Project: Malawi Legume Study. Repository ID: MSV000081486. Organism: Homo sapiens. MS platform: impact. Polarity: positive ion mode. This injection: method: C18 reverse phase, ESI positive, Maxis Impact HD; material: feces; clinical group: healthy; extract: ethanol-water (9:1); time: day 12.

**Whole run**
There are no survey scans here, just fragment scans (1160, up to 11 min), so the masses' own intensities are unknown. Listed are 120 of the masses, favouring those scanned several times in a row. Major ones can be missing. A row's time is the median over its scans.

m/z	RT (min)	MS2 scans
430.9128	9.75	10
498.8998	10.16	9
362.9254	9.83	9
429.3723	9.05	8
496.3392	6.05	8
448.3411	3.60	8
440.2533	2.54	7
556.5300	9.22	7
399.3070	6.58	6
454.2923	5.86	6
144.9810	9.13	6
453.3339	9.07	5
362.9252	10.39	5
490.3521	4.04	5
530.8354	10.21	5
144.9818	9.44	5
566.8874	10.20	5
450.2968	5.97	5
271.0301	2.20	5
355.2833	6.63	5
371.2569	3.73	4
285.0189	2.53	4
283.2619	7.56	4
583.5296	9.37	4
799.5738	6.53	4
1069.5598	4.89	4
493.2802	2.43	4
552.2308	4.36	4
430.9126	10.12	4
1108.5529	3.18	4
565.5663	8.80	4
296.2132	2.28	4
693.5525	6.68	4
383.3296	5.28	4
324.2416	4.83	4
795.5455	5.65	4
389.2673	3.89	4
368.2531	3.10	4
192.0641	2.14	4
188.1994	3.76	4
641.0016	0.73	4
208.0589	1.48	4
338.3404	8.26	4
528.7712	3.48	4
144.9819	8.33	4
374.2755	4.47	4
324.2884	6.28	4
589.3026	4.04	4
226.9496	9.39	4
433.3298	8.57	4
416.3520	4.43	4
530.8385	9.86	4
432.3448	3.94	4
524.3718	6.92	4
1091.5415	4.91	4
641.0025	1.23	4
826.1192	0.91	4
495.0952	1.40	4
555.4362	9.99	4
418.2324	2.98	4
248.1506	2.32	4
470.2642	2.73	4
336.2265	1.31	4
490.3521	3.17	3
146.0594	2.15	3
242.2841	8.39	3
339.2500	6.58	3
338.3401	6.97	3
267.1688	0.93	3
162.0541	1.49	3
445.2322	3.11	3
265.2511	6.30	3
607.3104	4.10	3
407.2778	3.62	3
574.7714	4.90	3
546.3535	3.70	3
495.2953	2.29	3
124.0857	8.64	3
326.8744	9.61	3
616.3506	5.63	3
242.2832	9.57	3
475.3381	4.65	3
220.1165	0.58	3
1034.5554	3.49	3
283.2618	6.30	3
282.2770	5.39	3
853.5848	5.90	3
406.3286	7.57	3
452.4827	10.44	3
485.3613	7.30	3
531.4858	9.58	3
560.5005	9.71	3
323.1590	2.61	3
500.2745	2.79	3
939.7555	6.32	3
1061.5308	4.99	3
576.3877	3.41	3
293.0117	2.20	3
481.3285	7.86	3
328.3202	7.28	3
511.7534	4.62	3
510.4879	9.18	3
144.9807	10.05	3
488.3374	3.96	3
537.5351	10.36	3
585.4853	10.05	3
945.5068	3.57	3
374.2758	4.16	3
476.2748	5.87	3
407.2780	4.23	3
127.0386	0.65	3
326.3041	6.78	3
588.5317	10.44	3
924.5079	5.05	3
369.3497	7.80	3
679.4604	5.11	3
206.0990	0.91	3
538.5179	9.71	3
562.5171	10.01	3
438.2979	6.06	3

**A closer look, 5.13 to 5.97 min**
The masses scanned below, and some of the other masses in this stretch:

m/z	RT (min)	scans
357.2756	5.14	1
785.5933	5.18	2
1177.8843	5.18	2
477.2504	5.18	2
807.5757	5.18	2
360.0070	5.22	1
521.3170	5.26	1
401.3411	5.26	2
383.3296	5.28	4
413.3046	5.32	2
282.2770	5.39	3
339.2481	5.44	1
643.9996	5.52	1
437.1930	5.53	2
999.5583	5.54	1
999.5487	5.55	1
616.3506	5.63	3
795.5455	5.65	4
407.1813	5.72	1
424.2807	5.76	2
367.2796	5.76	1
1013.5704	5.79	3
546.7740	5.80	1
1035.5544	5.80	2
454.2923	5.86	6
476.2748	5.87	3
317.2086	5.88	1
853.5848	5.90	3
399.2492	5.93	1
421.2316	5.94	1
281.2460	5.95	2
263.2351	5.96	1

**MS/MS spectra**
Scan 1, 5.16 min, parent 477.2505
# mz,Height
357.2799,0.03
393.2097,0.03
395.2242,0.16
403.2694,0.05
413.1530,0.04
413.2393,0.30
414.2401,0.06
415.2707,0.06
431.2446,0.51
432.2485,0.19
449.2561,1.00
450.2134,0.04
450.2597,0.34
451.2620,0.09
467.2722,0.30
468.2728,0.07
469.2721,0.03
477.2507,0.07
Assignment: Losses from the precursor: CO to 449.2561, CH2O2 to 431.2446. No confident formula. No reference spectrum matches.

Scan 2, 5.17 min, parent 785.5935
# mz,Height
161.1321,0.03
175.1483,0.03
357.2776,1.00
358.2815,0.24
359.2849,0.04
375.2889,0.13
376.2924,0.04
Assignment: Ion formula C48H81O8+; adduct and structure open. (p = 1.00). Class: Steroids and steroid derivatives.
Peak formulas, by exact mass:
- m/z 357.2776 C24H37O2+
- m/z 375.2889 C24H39O3+

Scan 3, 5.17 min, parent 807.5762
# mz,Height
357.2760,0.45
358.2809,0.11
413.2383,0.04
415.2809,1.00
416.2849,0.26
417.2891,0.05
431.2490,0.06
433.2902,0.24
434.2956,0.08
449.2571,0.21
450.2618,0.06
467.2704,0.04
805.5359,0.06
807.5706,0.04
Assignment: Ion formula C48H80NaO8+; adduct and structure open. A better scan would help confirm this. (p = 0.96).
Peak formulas, by exact mass:
- m/z 433.2902 C24H42NaO5+
- m/z 807.5706 precursor

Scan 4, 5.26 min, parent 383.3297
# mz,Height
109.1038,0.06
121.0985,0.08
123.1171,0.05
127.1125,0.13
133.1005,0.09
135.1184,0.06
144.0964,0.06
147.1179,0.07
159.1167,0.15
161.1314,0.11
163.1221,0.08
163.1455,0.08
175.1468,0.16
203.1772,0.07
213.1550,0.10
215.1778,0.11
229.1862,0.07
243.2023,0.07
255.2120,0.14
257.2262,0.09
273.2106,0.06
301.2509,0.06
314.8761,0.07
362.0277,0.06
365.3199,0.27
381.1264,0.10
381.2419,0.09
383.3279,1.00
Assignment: Ion formula C27H43O+; adduct and structure open.

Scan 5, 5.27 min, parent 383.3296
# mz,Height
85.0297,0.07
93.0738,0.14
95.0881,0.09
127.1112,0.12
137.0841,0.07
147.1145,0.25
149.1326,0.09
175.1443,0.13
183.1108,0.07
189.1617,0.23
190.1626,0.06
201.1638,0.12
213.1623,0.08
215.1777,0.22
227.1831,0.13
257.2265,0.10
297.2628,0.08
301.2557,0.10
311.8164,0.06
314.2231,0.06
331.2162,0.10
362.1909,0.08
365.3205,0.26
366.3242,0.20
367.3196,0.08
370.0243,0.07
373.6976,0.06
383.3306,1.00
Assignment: Ion formula probably C27H43O+.

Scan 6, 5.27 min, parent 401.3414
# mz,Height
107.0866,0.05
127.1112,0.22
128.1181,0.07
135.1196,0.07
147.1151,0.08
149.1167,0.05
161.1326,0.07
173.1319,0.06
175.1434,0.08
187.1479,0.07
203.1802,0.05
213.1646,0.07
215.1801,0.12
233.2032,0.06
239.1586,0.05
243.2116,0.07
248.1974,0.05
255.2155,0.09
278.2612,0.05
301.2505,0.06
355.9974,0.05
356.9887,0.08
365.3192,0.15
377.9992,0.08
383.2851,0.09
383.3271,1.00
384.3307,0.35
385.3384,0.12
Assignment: Ion formula probably C27H45O2+.

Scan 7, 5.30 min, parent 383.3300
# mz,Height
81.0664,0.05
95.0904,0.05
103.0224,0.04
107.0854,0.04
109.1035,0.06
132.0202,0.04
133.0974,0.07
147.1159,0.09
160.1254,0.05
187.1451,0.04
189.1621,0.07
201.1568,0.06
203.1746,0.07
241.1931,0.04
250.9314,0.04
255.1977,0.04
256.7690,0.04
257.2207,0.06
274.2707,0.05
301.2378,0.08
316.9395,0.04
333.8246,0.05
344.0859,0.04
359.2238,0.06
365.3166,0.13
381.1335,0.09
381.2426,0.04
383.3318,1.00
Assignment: Ion formula probably C27H43O+.

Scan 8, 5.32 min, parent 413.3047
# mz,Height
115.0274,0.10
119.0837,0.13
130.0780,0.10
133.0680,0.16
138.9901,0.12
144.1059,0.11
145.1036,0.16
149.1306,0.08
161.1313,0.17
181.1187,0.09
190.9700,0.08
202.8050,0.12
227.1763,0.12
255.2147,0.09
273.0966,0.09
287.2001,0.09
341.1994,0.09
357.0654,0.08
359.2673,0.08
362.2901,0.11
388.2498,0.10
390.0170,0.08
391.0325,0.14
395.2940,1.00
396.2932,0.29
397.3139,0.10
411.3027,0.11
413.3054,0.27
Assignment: Ion formula probably C27H41O3+.

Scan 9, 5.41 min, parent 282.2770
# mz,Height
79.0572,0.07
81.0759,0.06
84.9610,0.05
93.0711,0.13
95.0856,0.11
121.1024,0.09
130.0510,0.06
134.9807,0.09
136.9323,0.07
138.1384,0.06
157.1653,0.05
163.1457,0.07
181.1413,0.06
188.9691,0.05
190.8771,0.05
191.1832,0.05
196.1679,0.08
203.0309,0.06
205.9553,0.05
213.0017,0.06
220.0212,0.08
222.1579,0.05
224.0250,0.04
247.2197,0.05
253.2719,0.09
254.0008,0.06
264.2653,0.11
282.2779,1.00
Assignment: Ion formula probably C18H36NO+.

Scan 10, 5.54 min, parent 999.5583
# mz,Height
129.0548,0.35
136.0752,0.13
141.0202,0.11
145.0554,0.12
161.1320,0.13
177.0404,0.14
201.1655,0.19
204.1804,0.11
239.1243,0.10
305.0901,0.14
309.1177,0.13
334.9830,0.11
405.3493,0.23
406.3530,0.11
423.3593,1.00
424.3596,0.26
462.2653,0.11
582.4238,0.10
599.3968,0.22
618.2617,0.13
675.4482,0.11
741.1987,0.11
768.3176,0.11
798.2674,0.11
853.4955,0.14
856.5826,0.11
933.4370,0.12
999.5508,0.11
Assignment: Fragments with one fitting formula: 161.1320 C12H17+, 129.0548 C6H9O3+. No confident formula. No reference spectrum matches.

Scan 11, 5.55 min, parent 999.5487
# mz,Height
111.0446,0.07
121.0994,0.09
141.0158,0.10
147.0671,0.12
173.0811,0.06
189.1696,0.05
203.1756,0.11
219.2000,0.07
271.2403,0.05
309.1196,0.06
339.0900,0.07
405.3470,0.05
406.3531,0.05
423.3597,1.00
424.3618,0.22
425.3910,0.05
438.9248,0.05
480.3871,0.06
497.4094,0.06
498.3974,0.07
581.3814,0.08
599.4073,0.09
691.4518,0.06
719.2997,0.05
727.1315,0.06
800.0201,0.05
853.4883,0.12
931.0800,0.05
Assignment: Losses from the precursor: C6H10O4 to 853.4883. Fragments with one fitting formula: 111.0446 C6H7O2+. No confident formula. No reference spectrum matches.

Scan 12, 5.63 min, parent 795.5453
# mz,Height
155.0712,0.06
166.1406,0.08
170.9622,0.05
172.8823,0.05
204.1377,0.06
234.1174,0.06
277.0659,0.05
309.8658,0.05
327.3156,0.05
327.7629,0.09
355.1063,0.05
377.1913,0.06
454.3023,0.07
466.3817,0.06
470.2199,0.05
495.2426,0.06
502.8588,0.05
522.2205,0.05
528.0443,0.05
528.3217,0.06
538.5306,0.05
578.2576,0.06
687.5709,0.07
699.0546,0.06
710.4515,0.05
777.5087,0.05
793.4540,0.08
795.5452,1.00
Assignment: Ion formula probably C39H80NaO14+. This ion alone may not settle the call.

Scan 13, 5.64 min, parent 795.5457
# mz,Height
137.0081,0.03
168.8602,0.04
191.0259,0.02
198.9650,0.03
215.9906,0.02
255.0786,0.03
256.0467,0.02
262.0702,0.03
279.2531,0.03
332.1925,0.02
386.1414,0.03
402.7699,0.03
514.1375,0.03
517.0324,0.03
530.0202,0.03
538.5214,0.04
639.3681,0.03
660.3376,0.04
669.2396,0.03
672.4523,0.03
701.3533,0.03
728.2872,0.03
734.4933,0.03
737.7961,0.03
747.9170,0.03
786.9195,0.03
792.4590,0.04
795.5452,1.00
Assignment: Ion formula probably C39H80NaO14+. This ion alone may not settle the call.

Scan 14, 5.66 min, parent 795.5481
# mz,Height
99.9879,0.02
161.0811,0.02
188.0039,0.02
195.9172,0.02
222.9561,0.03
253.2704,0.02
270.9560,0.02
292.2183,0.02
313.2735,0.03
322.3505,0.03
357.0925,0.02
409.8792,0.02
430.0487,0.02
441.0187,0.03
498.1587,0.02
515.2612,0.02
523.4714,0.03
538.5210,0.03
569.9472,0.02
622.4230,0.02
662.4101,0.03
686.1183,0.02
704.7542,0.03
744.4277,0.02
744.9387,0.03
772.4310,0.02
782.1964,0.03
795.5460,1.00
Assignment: Ion formula probably C43H81NaO9P+. This ion alone may not settle the call.

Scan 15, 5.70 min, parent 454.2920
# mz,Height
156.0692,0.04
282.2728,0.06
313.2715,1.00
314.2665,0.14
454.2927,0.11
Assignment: Level 3: LPE 16:0 | C21H44NO7P | [M+H]+. The spectrum gives chain length, not branching or attachment site.
Peak formulas, by exact mass:
- m/z 313.2715 C19H37O3+
- m/z 314.2665 C18H36NO3+
- m/z 454.2927 precursor

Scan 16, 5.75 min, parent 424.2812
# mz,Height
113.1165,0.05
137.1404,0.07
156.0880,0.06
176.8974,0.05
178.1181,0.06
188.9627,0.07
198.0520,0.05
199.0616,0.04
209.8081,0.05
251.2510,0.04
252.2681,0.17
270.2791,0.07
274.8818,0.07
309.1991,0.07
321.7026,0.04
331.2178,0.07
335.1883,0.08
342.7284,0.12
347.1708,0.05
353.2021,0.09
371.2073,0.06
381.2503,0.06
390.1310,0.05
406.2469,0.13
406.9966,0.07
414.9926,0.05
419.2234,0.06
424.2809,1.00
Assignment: Ion formula probably C20H43NO6P+. A better scan would help confirm this.

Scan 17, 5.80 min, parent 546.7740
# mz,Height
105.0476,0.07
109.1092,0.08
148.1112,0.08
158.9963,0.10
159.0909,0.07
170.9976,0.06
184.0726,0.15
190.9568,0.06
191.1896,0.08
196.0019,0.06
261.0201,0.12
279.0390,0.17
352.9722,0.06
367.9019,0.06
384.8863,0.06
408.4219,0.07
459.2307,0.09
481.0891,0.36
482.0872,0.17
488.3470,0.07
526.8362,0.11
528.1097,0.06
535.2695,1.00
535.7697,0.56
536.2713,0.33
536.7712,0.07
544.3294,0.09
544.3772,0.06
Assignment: Fragments with one fitting formula: 159.0909 C10H11N2+, 148.1112 C10H14N+. No confident formula. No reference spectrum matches.

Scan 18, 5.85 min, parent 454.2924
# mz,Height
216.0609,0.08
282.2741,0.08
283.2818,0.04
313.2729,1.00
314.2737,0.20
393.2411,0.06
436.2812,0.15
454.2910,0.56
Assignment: LPE 16:0, C21H44NO7P, [M+H]+; lysophosphatidylethanolamine by its class-specific fragments.
Peak formulas, by exact mass:
- m/z 313.2729 C19H37O3+
- m/z 436.2812 C21H43NO6P+
- m/z 454.2910 precursor

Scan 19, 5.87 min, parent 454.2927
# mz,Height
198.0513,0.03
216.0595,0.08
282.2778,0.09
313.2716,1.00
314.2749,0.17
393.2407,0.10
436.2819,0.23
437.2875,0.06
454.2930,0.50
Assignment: [M+H]+ of LPE 16:0, C21H44NO7P (rule-based lipid annotation). Branching and the place of the chain on the backbone are not determined.
Peak formulas, by exact mass:
- m/z 282.2778 C18H36NO+
- m/z 313.2716 C19H37O3+
- m/z 393.2407 C19H38O6P+
- m/z 436.2819 C21H43NO6P+
- m/z 454.2930 precursor

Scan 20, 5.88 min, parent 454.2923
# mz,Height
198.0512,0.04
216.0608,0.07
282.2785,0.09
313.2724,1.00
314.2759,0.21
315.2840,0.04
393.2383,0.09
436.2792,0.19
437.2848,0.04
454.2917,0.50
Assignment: Lipid: LPE 16:0 (C21H44NO7P, [M+H]+).
Peak formulas, by exact mass:
- m/z 198.0512 C5H13NO5P+
- m/z 282.2785 C18H36NO+
- m/z 313.2724 C19H37O3+
- m/z 393.2383 C19H38O6P+
- m/z 436.2792 C21H43NO6P+
- m/z 454.2917 precursor

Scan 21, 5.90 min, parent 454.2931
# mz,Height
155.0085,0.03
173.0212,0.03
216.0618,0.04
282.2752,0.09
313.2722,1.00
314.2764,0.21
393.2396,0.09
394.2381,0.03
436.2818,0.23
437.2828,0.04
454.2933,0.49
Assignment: lysophosphatidylethanolamine; LPE 16:0; C21H44NO7P; [M+H]+.
Peak formulas, by exact mass:
- m/z 313.2722 C19H37O3+
- m/z 393.2396 C19H38O6P+
- m/z 436.2818 C21H43NO6P+
- m/z 454.2933 precursor

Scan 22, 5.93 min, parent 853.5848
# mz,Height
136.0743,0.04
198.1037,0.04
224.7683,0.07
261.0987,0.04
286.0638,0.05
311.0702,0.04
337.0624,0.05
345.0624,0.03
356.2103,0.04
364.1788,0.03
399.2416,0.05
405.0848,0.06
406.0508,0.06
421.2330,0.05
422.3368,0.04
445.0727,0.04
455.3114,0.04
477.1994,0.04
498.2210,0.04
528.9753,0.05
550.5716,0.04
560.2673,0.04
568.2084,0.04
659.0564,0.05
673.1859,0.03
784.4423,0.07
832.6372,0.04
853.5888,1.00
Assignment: Ion formula probably C42H86NaO15+. This ion alone may not settle the call.

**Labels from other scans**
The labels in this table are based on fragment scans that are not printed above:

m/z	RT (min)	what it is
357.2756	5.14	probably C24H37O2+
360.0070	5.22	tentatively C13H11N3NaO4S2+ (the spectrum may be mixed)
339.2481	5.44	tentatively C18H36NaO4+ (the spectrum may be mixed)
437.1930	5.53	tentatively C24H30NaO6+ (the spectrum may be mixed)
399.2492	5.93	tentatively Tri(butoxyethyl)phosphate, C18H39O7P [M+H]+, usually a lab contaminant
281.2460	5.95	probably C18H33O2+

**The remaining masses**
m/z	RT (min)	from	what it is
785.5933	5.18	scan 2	C48H81O8+
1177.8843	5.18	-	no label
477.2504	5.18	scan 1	no label
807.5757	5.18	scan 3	probably C48H80NaO8+
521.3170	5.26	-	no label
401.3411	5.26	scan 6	tentatively C27H45O2+
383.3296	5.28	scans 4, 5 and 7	probably C27H43O+
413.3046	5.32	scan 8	tentatively C27H41O3+
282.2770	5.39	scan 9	tentatively C18H36NO+
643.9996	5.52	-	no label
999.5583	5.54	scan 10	no label
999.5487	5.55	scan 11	no label
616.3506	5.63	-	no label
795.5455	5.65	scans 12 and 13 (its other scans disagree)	tentatively C39H80NaO14+
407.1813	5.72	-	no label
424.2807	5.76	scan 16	tentatively C20H43NO6P+
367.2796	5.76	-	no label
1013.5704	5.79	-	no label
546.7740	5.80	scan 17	no label
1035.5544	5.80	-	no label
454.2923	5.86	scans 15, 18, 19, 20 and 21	LPE 16:0, C21H44NO7P [M+H]+
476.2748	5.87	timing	probably [M+Na]+ of the molecule that gives 454.2923 (LPE 16:0)
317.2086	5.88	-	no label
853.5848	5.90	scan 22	tentatively C42H86NaO15+
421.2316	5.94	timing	probably [M+Na]+ of the molecule that gives 399.2492 (tentatively Tri(butoxyethyl)phosphate), usually a lab contaminant
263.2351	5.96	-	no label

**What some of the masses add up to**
- At 5.86 min, 2 masses probably come from one molecule, LPE 16:0 (C21H44NO7P): 454.2923 [M+H]+ and 476.2748 [M+Na]+.
- At 5.93 min, 2 masses probably come from one molecule, tentatively Tri(butoxyethyl)phosphate (C18H39O7P), usually a lab contaminant: 399.2492 [M+H]+ and 421.2316 [M+Na]+.